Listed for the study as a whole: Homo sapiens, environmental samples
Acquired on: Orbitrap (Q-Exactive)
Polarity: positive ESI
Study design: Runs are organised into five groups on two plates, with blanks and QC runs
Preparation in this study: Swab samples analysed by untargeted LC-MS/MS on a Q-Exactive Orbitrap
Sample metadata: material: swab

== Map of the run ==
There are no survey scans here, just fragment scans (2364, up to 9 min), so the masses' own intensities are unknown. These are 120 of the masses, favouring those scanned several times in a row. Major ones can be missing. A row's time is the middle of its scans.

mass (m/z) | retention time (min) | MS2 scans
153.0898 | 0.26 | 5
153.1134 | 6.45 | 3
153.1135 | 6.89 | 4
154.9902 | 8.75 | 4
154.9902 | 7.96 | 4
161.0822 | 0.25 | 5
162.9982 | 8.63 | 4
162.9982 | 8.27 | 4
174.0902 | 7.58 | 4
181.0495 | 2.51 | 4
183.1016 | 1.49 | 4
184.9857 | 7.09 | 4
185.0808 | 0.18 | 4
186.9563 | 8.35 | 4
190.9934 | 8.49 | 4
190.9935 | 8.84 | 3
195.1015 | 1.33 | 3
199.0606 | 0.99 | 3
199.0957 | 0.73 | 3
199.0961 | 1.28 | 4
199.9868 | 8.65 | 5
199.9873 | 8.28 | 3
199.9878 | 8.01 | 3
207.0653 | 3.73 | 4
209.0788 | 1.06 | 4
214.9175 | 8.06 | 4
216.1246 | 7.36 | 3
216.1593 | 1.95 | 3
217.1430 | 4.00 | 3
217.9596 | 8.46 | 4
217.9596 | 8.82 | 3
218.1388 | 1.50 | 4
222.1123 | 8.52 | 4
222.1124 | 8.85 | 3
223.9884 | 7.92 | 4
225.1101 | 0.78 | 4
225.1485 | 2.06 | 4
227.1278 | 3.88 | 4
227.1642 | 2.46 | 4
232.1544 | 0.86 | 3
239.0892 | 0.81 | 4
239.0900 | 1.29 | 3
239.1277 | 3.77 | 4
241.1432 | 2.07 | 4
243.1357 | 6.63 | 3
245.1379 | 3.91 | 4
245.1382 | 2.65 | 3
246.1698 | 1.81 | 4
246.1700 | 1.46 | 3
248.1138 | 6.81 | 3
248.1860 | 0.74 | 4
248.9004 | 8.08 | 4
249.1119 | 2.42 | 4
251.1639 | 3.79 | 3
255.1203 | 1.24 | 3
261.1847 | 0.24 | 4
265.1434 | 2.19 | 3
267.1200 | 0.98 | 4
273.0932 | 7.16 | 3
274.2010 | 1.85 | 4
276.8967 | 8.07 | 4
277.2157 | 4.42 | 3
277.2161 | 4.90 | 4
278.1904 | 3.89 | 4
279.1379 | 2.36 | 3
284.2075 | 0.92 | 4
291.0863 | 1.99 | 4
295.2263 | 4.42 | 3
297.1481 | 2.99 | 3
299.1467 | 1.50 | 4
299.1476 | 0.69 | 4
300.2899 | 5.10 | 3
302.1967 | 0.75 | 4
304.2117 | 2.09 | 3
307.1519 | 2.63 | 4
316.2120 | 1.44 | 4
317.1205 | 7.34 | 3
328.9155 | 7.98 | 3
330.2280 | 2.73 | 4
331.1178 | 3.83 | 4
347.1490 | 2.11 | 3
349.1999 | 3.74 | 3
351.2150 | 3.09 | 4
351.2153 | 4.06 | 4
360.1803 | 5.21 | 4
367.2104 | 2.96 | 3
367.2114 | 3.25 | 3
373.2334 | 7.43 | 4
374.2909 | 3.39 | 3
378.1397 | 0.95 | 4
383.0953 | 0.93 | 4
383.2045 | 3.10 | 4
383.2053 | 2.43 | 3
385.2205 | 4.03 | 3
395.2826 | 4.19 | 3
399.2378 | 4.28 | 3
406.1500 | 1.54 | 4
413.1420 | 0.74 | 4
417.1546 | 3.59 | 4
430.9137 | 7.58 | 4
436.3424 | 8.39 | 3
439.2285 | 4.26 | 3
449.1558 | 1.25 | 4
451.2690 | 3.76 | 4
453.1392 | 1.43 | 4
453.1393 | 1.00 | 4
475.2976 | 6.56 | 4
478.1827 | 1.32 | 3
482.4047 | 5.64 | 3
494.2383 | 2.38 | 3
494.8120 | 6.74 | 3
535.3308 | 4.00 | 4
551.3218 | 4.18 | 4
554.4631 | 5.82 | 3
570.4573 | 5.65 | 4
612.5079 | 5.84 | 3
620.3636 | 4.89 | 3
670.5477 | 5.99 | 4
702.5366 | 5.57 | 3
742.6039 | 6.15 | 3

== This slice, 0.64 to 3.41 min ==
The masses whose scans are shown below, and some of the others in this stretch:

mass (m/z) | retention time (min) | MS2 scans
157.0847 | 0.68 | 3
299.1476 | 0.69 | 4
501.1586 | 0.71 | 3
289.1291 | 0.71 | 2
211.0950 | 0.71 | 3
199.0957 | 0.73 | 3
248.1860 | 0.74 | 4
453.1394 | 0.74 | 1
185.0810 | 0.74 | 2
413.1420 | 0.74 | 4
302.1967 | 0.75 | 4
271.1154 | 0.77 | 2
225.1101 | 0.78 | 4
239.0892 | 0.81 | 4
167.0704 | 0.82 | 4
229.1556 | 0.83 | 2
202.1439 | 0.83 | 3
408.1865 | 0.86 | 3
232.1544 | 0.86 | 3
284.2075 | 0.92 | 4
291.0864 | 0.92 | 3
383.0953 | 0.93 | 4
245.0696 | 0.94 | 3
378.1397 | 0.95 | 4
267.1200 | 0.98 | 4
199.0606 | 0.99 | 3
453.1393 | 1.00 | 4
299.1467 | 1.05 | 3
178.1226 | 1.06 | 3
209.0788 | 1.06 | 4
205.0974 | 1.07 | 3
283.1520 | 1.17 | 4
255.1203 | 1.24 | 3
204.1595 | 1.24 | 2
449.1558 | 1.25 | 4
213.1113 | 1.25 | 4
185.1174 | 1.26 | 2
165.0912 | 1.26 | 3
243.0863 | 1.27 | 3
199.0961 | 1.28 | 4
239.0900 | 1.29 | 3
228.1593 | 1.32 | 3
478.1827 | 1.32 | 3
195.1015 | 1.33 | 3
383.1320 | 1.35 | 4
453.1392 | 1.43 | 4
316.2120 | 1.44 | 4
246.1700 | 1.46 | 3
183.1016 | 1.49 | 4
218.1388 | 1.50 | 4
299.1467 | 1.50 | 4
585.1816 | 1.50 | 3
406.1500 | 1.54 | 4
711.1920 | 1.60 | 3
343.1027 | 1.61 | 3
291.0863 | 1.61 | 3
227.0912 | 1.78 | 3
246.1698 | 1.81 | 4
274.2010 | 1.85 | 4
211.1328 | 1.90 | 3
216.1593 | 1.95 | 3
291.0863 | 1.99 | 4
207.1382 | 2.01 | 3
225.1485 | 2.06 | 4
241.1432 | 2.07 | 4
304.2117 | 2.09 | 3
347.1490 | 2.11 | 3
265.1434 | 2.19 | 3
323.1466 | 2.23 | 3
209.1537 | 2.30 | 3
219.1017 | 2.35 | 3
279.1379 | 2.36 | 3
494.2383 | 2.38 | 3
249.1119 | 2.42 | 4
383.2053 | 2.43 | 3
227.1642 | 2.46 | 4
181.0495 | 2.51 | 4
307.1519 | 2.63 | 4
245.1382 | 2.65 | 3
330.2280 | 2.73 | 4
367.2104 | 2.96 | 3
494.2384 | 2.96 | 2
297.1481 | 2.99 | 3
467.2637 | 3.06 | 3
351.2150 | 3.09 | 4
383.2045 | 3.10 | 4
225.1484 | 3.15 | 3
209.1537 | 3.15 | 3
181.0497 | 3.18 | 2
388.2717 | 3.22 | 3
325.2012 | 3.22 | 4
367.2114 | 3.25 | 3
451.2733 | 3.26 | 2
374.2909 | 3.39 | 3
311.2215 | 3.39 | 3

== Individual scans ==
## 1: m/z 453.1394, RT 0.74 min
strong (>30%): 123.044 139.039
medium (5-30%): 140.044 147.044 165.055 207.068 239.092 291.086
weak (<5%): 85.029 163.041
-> [M+H]+ of C21H24O11; a weak lead is Catechin 7-O-glucopyranoside, OCC1OC(Oc2cc(O)c3c(c2)OC(c2ccc(O)c(O)c2)C(O)C3)C(O)C(O)C1O or something close to it.
Assigned peaks: 85.029 C4H5O2+; 123.044 C7H7O2+; 139.039 C7H7O3+; 147.044 C9H7O2+; 165.055 C9H9O3+; 239.092 C12H15O5+; 291.086 C15H15O6+ (C6H10O5 lost)

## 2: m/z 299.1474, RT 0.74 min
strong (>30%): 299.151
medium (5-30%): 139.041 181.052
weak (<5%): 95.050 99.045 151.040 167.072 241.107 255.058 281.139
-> No formula scored well. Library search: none.

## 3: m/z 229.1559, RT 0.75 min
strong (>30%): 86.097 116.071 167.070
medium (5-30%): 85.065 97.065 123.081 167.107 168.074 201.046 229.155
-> Likely formula C11H20N2O3 ([M+H]+, ion C11H21N2O3+). A better scan would help confirm this.
Ranked candidates for C11H20N2O3 [M+H]+: 0.08 Leucylproline, CC(C)CC(N)C(=O)N1CCCC1C(=O)O; 0.03 H-Ile-Pro-OH, CCC(C)C(N)C(=O)N1CCCC1C(=O)O; 0.89 none of these
Assigned peaks: 85.065 C5H9O+ (C6H12N2O2 lost); 86.097 C5H12N+ (C6H9NO3 lost); 97.065 C6H9O+ (C5H12N2O2 lost); 116.071 C5H10NO2+ (C6H11NO lost); 167.107 C10H15O2+ (CH6N2O lost); 229.155 precursor

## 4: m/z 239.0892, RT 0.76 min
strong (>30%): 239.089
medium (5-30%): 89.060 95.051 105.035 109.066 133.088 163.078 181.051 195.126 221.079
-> Composition C10H16NaO5+; not identified further. A better scan would help confirm this.

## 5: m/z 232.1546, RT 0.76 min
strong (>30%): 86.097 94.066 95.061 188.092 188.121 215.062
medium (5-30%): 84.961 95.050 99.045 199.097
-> Composition C11H22NO4+; not identified further.

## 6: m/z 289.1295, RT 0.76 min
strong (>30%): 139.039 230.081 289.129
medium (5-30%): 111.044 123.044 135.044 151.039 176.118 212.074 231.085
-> Likely formula C14H16N4O3 ([M+H]+, ion C14H17N4O3+).
Assigned peaks: 111.044 C6H7O2+ (C8H10N4O lost); 123.044 C7H7O2+ (C7H10N4O lost); 135.044 C8H7O2+ (C6H10N4O lost); 139.039 C7H7O3+ (C7H10N4 lost); 151.039 C8H7O3+ (C6H10N4 lost); 176.118 C10H14N3+ (C4H3NO3 lost); 230.081 C13H12NO3+ (CH5N3 lost); 289.129 precursor

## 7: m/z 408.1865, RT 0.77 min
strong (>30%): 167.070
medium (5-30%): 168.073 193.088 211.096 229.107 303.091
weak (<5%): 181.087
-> [M+NH4]+ of C17H26O10; a weak lead is COc1cc(CC(O)CO)cc(OC)c1OC1OC(CO)C(O)C(O)C1O or something close to it.
Assigned peaks: 167.070 C9H11O3+; 211.096 C11H15O4+ (C6H15NO6 lost); 229.107 C11H17O5+ (C6H13NO5 lost)

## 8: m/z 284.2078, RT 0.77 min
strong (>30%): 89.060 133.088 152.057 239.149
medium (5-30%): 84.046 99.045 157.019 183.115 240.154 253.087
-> Likely formula C12H26O6 ([M+NH4]+, ion C12H30NO6+). A better scan would help confirm this.
Ranked candidates for C12H26O6 [M+NH4]+: 0.44 3,6,9,12,15-Pentaoxaheptadecan-1-ol, CCOCCOCCOCCOCCOCCO; 0.56 none of these
Assigned peaks: 89.060 C4H9O2+; 99.045 C5H7O2+; 239.149 C10H23O6+ (C2H7N lost)

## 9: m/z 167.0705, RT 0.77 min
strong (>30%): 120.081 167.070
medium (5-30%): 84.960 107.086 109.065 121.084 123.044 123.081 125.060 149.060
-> Neutral losses: H2O to 149.060, C2H2O to 125.060. By mass alone: 125.060 C7H9O2+, 123.044 C7H7O2+, 109.065 C7H9O+, 107.086 C8H11+. No formula scored well. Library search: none.

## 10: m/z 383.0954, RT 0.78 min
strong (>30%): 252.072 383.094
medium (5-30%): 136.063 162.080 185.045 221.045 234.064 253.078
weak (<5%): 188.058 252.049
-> Ion formula probably C15H20NaO10+.

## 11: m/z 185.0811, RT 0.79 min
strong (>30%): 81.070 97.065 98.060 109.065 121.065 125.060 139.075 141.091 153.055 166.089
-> Likely formula C9H12O4 ([M+H]+, ion C9H13O4+).
Ranked candidates for C9H12O4 [M+H]+: 0.15 Vanylglycol, COc1cc(C(O)CO)ccc1O; 0.85 none of these
Assigned peaks: 81.070 C6H9+ (C3H4O4 lost); 97.065 C6H9O+ (C3H4O3 lost); 109.065 C7H9O+ (C2H4O3 lost); 121.065 C8H9O+ (CH2O2 + H2O lost); 125.060 C7H9O2+ (C2H4O2 lost); 139.075 C8H11O2+ (CH2O2 lost); 141.091 C8H13O2+ (CO2 lost); 153.055 C8H9O3+ (CH4O lost)

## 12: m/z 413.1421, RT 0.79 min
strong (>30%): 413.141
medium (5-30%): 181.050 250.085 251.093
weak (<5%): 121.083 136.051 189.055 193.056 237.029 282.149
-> Likely formula C17H26O10 ([M+Na]+, ion C17H26NaO10+). A better scan would help confirm this.
Ranked candidates for C17H26O10 [M+Na]+: 0.17 COc1cc(CC(O)CO)cc(OC)c1OC1OC(CO)C(O)C(O)C1O; 0.83 none of these
Assigned peaks: 136.051 C8H8O2+•; 181.050 C9H9O4+; 189.055 C11H9O3+; 251.093 C13H15O5+; 413.141 precursor

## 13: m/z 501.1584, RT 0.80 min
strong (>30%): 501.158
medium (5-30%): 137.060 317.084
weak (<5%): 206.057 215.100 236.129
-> Ion formula probably C20H30NaO13+.
Ranked candidates for C20H30O13 [M+Na]+: 0.19 Kelampayoside A, COc1cc(OC2OC(COC3OCC(O)(CO)C3O)C(O)C(O)C2O)cc(OC)c1OC; 0.81 none of these
Assigned peaks: 137.060 C8H9O2+; 206.057 C11H10O4+•; 317.084 C11H18NaO9+ (C9H12O4 lost); 501.158 precursor

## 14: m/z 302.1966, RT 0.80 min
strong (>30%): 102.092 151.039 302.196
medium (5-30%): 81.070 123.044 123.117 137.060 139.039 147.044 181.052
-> Tentatively CC1(C)CC(OC(=O)CCC(=O)O)CC(C)(C)N1CCO (C15H27NO5, [M+H]+).
Ranked candidates for C15H27NO5 [M+H]+: 0.70 CC1(C)CC(OC(=O)CCC(=O)O)CC(C)(C)N1CCO; 0.30 none of these
Assigned peaks: 81.070 C6H9+; 102.092 C5H12NO+; 123.044 C7H7O2+; 123.117 C9H15+ (C6H13NO5 lost); 137.060 C8H9O2+; 139.039 C7H7O3+; 147.044 C9H7O2+; 151.039 C8H7O3+; 302.196 precursor

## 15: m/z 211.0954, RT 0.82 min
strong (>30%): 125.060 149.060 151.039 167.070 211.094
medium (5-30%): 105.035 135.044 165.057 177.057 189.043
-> Ion formula probably C11H15O4+. A better scan would help confirm this.
Assigned peaks: 125.060 C7H9O2+ (C4H6O2 lost); 135.044 C8H7O2+ (C3H8O2 lost); 149.060 C9H9O2+ (C2H6O2 lost); 151.039 C8H7O3+ (C3H8O lost); 167.070 C9H11O3+ (C2H4O lost); 211.094 precursor

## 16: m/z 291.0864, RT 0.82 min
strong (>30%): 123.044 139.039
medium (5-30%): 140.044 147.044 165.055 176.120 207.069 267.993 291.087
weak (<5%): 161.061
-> Tentatively epicatechin, Oc1cc(O)c2c(c1)OC(c1ccc(O)c(O)c1)C(O)C2 (C15H14O6, [M+H]+).
Ranked candidates for C15H14O6 [M+H]+: 0.50 epicatechin, Oc1cc(O)c2c(c1)OC(c1ccc(O)c(O)c1)C(O)C2; 0.03 Oc1cc(O)c(CC2OC2c2ccc(O)c(O)c2)c(O)c1; 0.47 none of these
Assigned peaks: 123.044 C7H7O2+ (C8H8O4 lost); 139.039 C7H7O3+ (C8H8O3 lost); 147.044 C9H7O2+ (C6H8O4 lost); 165.055 C9H9O3+ (C6H6O3 lost); 291.087 precursor

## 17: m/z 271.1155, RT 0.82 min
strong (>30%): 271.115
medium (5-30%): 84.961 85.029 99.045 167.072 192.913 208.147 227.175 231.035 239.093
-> No formula scored well. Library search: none.

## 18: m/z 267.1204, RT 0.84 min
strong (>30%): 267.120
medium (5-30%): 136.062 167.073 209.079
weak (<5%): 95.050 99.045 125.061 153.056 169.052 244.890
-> No formula scored well. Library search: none.

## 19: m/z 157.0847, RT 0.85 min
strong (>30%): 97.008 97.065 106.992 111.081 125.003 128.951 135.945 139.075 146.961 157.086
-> Neutral losses: H2O to 139.075. By mass alone: 111.081 C7H11O+, 97.065 C6H9O+. No formula scored well. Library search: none.

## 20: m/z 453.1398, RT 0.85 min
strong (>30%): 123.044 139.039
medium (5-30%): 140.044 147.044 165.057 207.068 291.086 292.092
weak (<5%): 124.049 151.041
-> [M+H]+ of C21H24O11; a weak lead is Catechin 7-O-glucopyranoside, OCC1OC(Oc2cc(O)c3c(c2)OC(c2ccc(O)c(O)c2)C(O)C3)C(O)C(O)C1O or something close to it. Likely class: Flavonoids.
Assigned peaks: 123.044 C7H7O2+; 139.039 C7H7O3+; 147.044 C9H7O2+; 291.086 C15H15O6+ (C6H10O5 lost)

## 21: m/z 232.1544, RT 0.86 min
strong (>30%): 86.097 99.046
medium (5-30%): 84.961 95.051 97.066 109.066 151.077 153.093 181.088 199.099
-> Composition C11H22NO4+; not identified further. Much of the strong signal is not assigned to this ion.

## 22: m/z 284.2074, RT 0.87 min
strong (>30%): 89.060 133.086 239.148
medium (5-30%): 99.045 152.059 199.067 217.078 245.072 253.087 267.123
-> Likely formula C12H26O6 ([M+NH4]+, ion C12H30NO6+). A better scan would help confirm this.
Assigned peaks: 89.060 C4H9O2+; 133.086 C6H13O3+; 239.148 C10H23O6+ (C2H7N lost)

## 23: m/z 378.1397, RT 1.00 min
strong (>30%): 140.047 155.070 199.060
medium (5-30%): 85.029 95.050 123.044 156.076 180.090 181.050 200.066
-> Glucosyringic acid, COc1cc(C(=O)O)cc(OC)c1OC1OC(CO)C(O)C(O)C1O or a close isomer (C15H20O10, [M+NH4]+).
Ranked candidates for C15H20O10 [M+NH4]+: 0.40 Glucosyringic acid, COc1cc(C(=O)O)cc(OC)c1OC1OC(CO)C(O)C(O)C1O; 0.12 Benzoic acid + 1O, 2MeO, O-Hex, COc1cc(C(=O)OC2OC(CO)C(O)C(O)C2O)cc(OC)c1O; 0.48 none of these
Assigned peaks: 85.029 C4H5O2+; 95.050 C6H7O+; 123.044 C7H7O2+; 140.047 C7H8O3+•; 155.070 C8H11O3+; 181.050 C9H9O4+ (C6H15NO6 lost); 199.060 C9H11O5+ (C6H13NO5 lost)

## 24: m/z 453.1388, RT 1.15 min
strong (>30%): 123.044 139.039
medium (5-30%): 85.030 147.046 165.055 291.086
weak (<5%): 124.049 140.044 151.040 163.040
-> [M+H]+ of C21H24O11; a weak lead is Catechin 7-O-glucopyranoside, OCC1OC(Oc2cc(O)c3c(c2)OC(c2ccc(O)c(O)c2)C(O)C3)C(O)C(O)C1O or something close to it. Likely class: Flavonoids.
Assigned peaks: 123.044 C7H7O2+; 139.039 C7H7O3+; 165.055 C9H9O3+; 291.086 C15H15O6+ (C6H10O5 lost)

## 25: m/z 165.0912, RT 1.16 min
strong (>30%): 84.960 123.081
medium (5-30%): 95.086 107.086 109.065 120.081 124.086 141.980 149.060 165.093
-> By mass alone: 120.081 C8H10N+, 109.065 C7H9O+, 107.086 C8H11+, 95.086 C7H11+. No formula scored well. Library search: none.

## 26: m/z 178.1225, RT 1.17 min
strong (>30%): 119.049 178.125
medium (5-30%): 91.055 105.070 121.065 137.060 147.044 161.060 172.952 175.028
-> Neutral losses: C3H9N to 119.049. By mass alone: 121.065 C8H9O+, 105.070 C8H9+, 91.055 C7H7+. Tentative formulas, best first: C11H16NO+ 0.23. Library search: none.

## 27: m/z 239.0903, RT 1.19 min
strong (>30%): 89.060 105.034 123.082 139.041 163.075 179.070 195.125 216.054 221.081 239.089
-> Neutral losses: H2O to 221.081, C2H4O2 to 179.070. By mass alone: 89.060 C4H9O2+. Tentative formulas, best first: C12H15O5+ 0.34. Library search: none.

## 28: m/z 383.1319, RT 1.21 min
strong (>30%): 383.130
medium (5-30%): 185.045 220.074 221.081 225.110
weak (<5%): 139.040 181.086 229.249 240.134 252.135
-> Ion formula probably C16H24NaO9+.
Assigned peaks: 139.040 C7H7O3+; 181.086 C10H13O3+; 185.045 C8H9O5+ (C8H15NaO4 lost); 221.081 C12H13O4+; 225.110 C10H18NaO4+ (C6H6O5 lost); 252.135 C14H20O4+•; 383.130 precursor

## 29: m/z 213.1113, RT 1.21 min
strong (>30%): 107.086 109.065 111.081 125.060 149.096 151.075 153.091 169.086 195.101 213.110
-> Neutral losses: H2O to 195.101, C2H4O2 to 153.091, CH2O2 + H2O to 149.096. Tentative formulas, best first: C11H17O4+ 0.87. Assuming C11H17O4+: fragment formulas: 195.101 C11H15O3+, 169.086 C9H13O3+, 153.091 C9H13O2+, 151.075 C9H11O2+, 149.096 C10H13O+, 125.060 C7H9O2+, 111.081 C7H11O+, 109.065 C7H9O+, 107.086 C8H11+. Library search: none.

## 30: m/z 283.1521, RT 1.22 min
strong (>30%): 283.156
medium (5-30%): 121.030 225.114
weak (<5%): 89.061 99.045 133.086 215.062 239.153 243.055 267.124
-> By mass alone: 133.086 C6H13O3+. No formula scored well. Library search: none.

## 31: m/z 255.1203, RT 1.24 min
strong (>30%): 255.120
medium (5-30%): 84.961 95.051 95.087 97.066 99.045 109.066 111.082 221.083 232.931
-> Ion formula probably C11H20NaO5+. The call may need more than this one scan.

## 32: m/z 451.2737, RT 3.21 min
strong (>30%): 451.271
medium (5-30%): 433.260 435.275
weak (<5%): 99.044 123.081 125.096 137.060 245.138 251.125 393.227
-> By mass alone: 99.044 C5H7O2+. No formula scored well. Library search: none.

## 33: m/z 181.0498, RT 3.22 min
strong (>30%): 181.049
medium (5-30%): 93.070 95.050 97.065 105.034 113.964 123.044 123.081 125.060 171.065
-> Composition C9H9O4+; not identified further.

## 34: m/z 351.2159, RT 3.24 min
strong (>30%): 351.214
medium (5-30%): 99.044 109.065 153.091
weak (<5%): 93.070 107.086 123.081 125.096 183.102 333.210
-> Tentative formulas, best first: C20H31O5+ 0.51. Assuming C20H31O5+: peaks explained: 183.102 C10H15O3+, 153.091 C9H13O2+, 109.065 C7H9O+, 107.086 C8H11+, 99.044 C5H7O2+, 93.070 C7H9+. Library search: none.

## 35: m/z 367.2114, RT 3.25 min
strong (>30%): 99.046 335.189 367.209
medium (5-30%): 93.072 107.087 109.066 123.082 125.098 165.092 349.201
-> Neutral losses: H2O to 349.201. No formula scored well. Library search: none.

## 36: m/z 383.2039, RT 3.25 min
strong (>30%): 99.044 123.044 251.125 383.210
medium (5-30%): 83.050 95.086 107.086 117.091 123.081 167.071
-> By mass alone: 167.071 C9H11O3+, 117.091 C6H13O2+, 107.086 C8H11+, 99.044 C5H7O2+, 95.086 C7H11+, 83.050 C5H7O+. Tentative formulas, best first: C18H32NaO7+ 0.17. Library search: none.

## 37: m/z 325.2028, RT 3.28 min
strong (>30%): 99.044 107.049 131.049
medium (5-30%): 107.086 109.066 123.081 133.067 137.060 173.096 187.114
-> Likely formula C18H28O5 ([M+H]+, ion C18H29O5+). A better scan would help confirm this.
Assigned peaks: 99.044 C5H7O2+; 107.049 C7H7O+; 107.086 C8H11+; 131.049 C9H7O+; 137.060 C8H9O2+ (C10H20O3 lost); 173.096 C12H13O+

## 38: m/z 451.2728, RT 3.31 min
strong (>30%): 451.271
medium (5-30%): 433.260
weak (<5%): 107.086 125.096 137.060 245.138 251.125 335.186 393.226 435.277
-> By mass alone: 107.086 C8H11+. No formula scored well. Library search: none.

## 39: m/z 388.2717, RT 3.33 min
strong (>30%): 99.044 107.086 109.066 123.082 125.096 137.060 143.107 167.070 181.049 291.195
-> By mass alone: 107.086 C8H11+, 99.044 C5H7O2+. No formula scored well. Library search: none.

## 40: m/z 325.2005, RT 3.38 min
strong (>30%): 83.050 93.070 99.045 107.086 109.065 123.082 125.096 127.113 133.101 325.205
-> Likely formula C18H28O5 ([M+H]+, ion C18H29O5+).
Assigned peaks: 83.050 C5H7O+; 93.070 C7H9+; 99.045 C5H7O2+; 107.086 C8H11+; 109.065 C7H9O+; 133.101 C10H13+ (C8H16O5 lost); 325.205 precursor

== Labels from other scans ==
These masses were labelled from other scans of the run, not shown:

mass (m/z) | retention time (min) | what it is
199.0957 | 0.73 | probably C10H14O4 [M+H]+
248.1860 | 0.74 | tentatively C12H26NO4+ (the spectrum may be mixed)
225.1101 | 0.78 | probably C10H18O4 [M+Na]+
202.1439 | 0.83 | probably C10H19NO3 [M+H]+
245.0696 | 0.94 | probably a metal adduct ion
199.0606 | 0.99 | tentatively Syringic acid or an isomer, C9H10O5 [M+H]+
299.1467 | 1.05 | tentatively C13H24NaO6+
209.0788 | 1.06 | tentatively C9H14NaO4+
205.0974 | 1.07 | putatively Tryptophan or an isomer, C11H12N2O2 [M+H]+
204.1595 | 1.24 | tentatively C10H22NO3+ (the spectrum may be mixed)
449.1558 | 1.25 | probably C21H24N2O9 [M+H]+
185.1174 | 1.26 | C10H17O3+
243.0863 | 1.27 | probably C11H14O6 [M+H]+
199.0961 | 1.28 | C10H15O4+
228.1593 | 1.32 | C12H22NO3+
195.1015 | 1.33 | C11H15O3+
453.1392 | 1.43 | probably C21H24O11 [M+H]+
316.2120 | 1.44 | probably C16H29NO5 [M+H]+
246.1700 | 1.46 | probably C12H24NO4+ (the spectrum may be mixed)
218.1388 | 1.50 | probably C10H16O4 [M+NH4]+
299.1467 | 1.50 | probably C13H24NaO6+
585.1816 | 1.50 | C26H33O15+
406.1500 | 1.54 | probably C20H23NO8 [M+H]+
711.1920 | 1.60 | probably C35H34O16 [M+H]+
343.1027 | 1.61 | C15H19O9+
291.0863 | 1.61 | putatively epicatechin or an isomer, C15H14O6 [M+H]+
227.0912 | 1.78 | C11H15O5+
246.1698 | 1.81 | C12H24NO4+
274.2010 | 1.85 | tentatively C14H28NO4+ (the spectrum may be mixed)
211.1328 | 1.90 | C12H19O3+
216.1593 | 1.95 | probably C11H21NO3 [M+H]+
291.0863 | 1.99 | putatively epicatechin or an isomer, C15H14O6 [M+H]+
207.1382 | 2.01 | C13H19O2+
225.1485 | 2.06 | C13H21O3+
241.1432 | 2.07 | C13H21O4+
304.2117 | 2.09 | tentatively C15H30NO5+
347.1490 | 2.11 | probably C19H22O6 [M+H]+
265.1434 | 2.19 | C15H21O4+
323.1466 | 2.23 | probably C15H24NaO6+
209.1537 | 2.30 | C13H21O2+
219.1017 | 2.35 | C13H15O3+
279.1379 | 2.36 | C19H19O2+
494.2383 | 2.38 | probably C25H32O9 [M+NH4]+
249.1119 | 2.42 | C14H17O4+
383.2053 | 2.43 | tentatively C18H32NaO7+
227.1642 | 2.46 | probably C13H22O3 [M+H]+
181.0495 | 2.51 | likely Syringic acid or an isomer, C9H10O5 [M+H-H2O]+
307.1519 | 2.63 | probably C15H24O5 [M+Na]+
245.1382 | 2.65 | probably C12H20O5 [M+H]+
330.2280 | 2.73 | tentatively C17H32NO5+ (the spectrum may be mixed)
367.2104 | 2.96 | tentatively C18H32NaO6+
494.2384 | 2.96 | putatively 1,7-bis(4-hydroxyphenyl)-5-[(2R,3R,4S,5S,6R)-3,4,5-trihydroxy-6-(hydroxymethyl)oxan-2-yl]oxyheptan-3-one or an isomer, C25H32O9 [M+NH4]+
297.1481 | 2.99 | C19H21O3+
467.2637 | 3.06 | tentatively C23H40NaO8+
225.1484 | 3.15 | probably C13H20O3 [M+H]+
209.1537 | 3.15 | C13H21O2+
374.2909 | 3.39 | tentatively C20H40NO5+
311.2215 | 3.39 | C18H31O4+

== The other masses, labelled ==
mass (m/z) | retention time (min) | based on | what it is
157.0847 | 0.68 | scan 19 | no label
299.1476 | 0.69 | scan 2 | no label
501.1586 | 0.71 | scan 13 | tentatively C20H30NaO13+
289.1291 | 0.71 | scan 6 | probably C14H16N4O3 [M+H]+
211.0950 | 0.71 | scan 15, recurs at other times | tentatively C11H15O4+ (perhaps background, or a peak's tail)
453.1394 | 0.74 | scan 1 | tentatively Catechin 7-O-glucopyranoside or an isomer, C21H24O11 [M+H]+
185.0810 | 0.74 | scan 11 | probably C9H12O4 [M+H]+
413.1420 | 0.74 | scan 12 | probably C17H26O10 [M+Na]+
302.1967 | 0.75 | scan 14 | tentatively CC1(C)CC(OC(=O)CCC(=O)O)CC(C)(C)N1CCO, C15H27NO5 [M+H]+, usually a lab contaminant
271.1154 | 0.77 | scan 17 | no label
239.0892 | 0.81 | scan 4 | probably C10H16NaO5+
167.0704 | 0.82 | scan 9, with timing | probably [M+H-H2O]+ of the molecule that gives 185.0810 (C9H12O4)
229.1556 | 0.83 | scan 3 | probably C11H20N2O3 [M+H]+
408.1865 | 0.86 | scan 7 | tentatively COc1cc(CC(O)CO)cc(OC)c1OC1OC(CO)C(O)C(O)C1O or an isomer, C17H26O10 [M+NH4]+
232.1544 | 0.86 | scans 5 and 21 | probably C11H22NO4+
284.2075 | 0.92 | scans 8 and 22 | probably C12H26O6 [M+NH4]+
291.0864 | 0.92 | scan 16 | tentatively epicatechin, C15H14O6 [M+H]+
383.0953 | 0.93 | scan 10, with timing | probably [M+Na]+ of the molecule that gives 378.1397 (Glucosyringic acid or an isomer)
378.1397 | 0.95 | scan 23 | Glucosyringic acid or an isomer, C15H20O10 [M+NH4]+
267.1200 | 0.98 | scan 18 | no label
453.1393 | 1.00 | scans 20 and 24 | tentatively Catechin 7-O-glucopyranoside or an isomer, C21H24O11 [M+H]+
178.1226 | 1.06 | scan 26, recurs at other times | no label (perhaps background, or a peak's tail)
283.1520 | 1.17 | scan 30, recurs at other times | no label (perhaps background, or a peak's tail)
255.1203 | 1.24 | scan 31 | tentatively C11H20NaO5+
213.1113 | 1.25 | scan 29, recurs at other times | no label (perhaps background, or a peak's tail)
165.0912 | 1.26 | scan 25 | no label
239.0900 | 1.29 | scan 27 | no label
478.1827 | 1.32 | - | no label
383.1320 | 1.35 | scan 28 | tentatively C16H24NaO9+
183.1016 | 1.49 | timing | probably [M+H-H2O]+ of the molecule that gives 218.1388 (C10H16O4)
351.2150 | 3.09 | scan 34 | no label
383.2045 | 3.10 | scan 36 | no label
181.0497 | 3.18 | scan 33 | probably C9H9O4+
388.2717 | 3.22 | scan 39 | no label
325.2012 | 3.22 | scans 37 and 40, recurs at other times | probably C18H28O5 [M+H]+ (perhaps background, or a peak's tail)
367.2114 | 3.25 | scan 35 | no label
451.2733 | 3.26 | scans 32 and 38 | no label

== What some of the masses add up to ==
- At 0.74 min, 2 masses probably come from one molecule, C9H12O4: 185.0810 [M+H]+ and 167.0704 [M+H-H2O]+.
- At 0.95 min, 2 masses probably come from one molecule, Glucosyringic acid or an isomer (C15H20O10): 378.1397 [M+NH4]+ and 383.0953 [M+Na]+.
- At 1.50 min, 2 masses probably come from one molecule, C10H16O4: 218.1388 [M+NH4]+ and 183.1016 [M+H-H2O]+.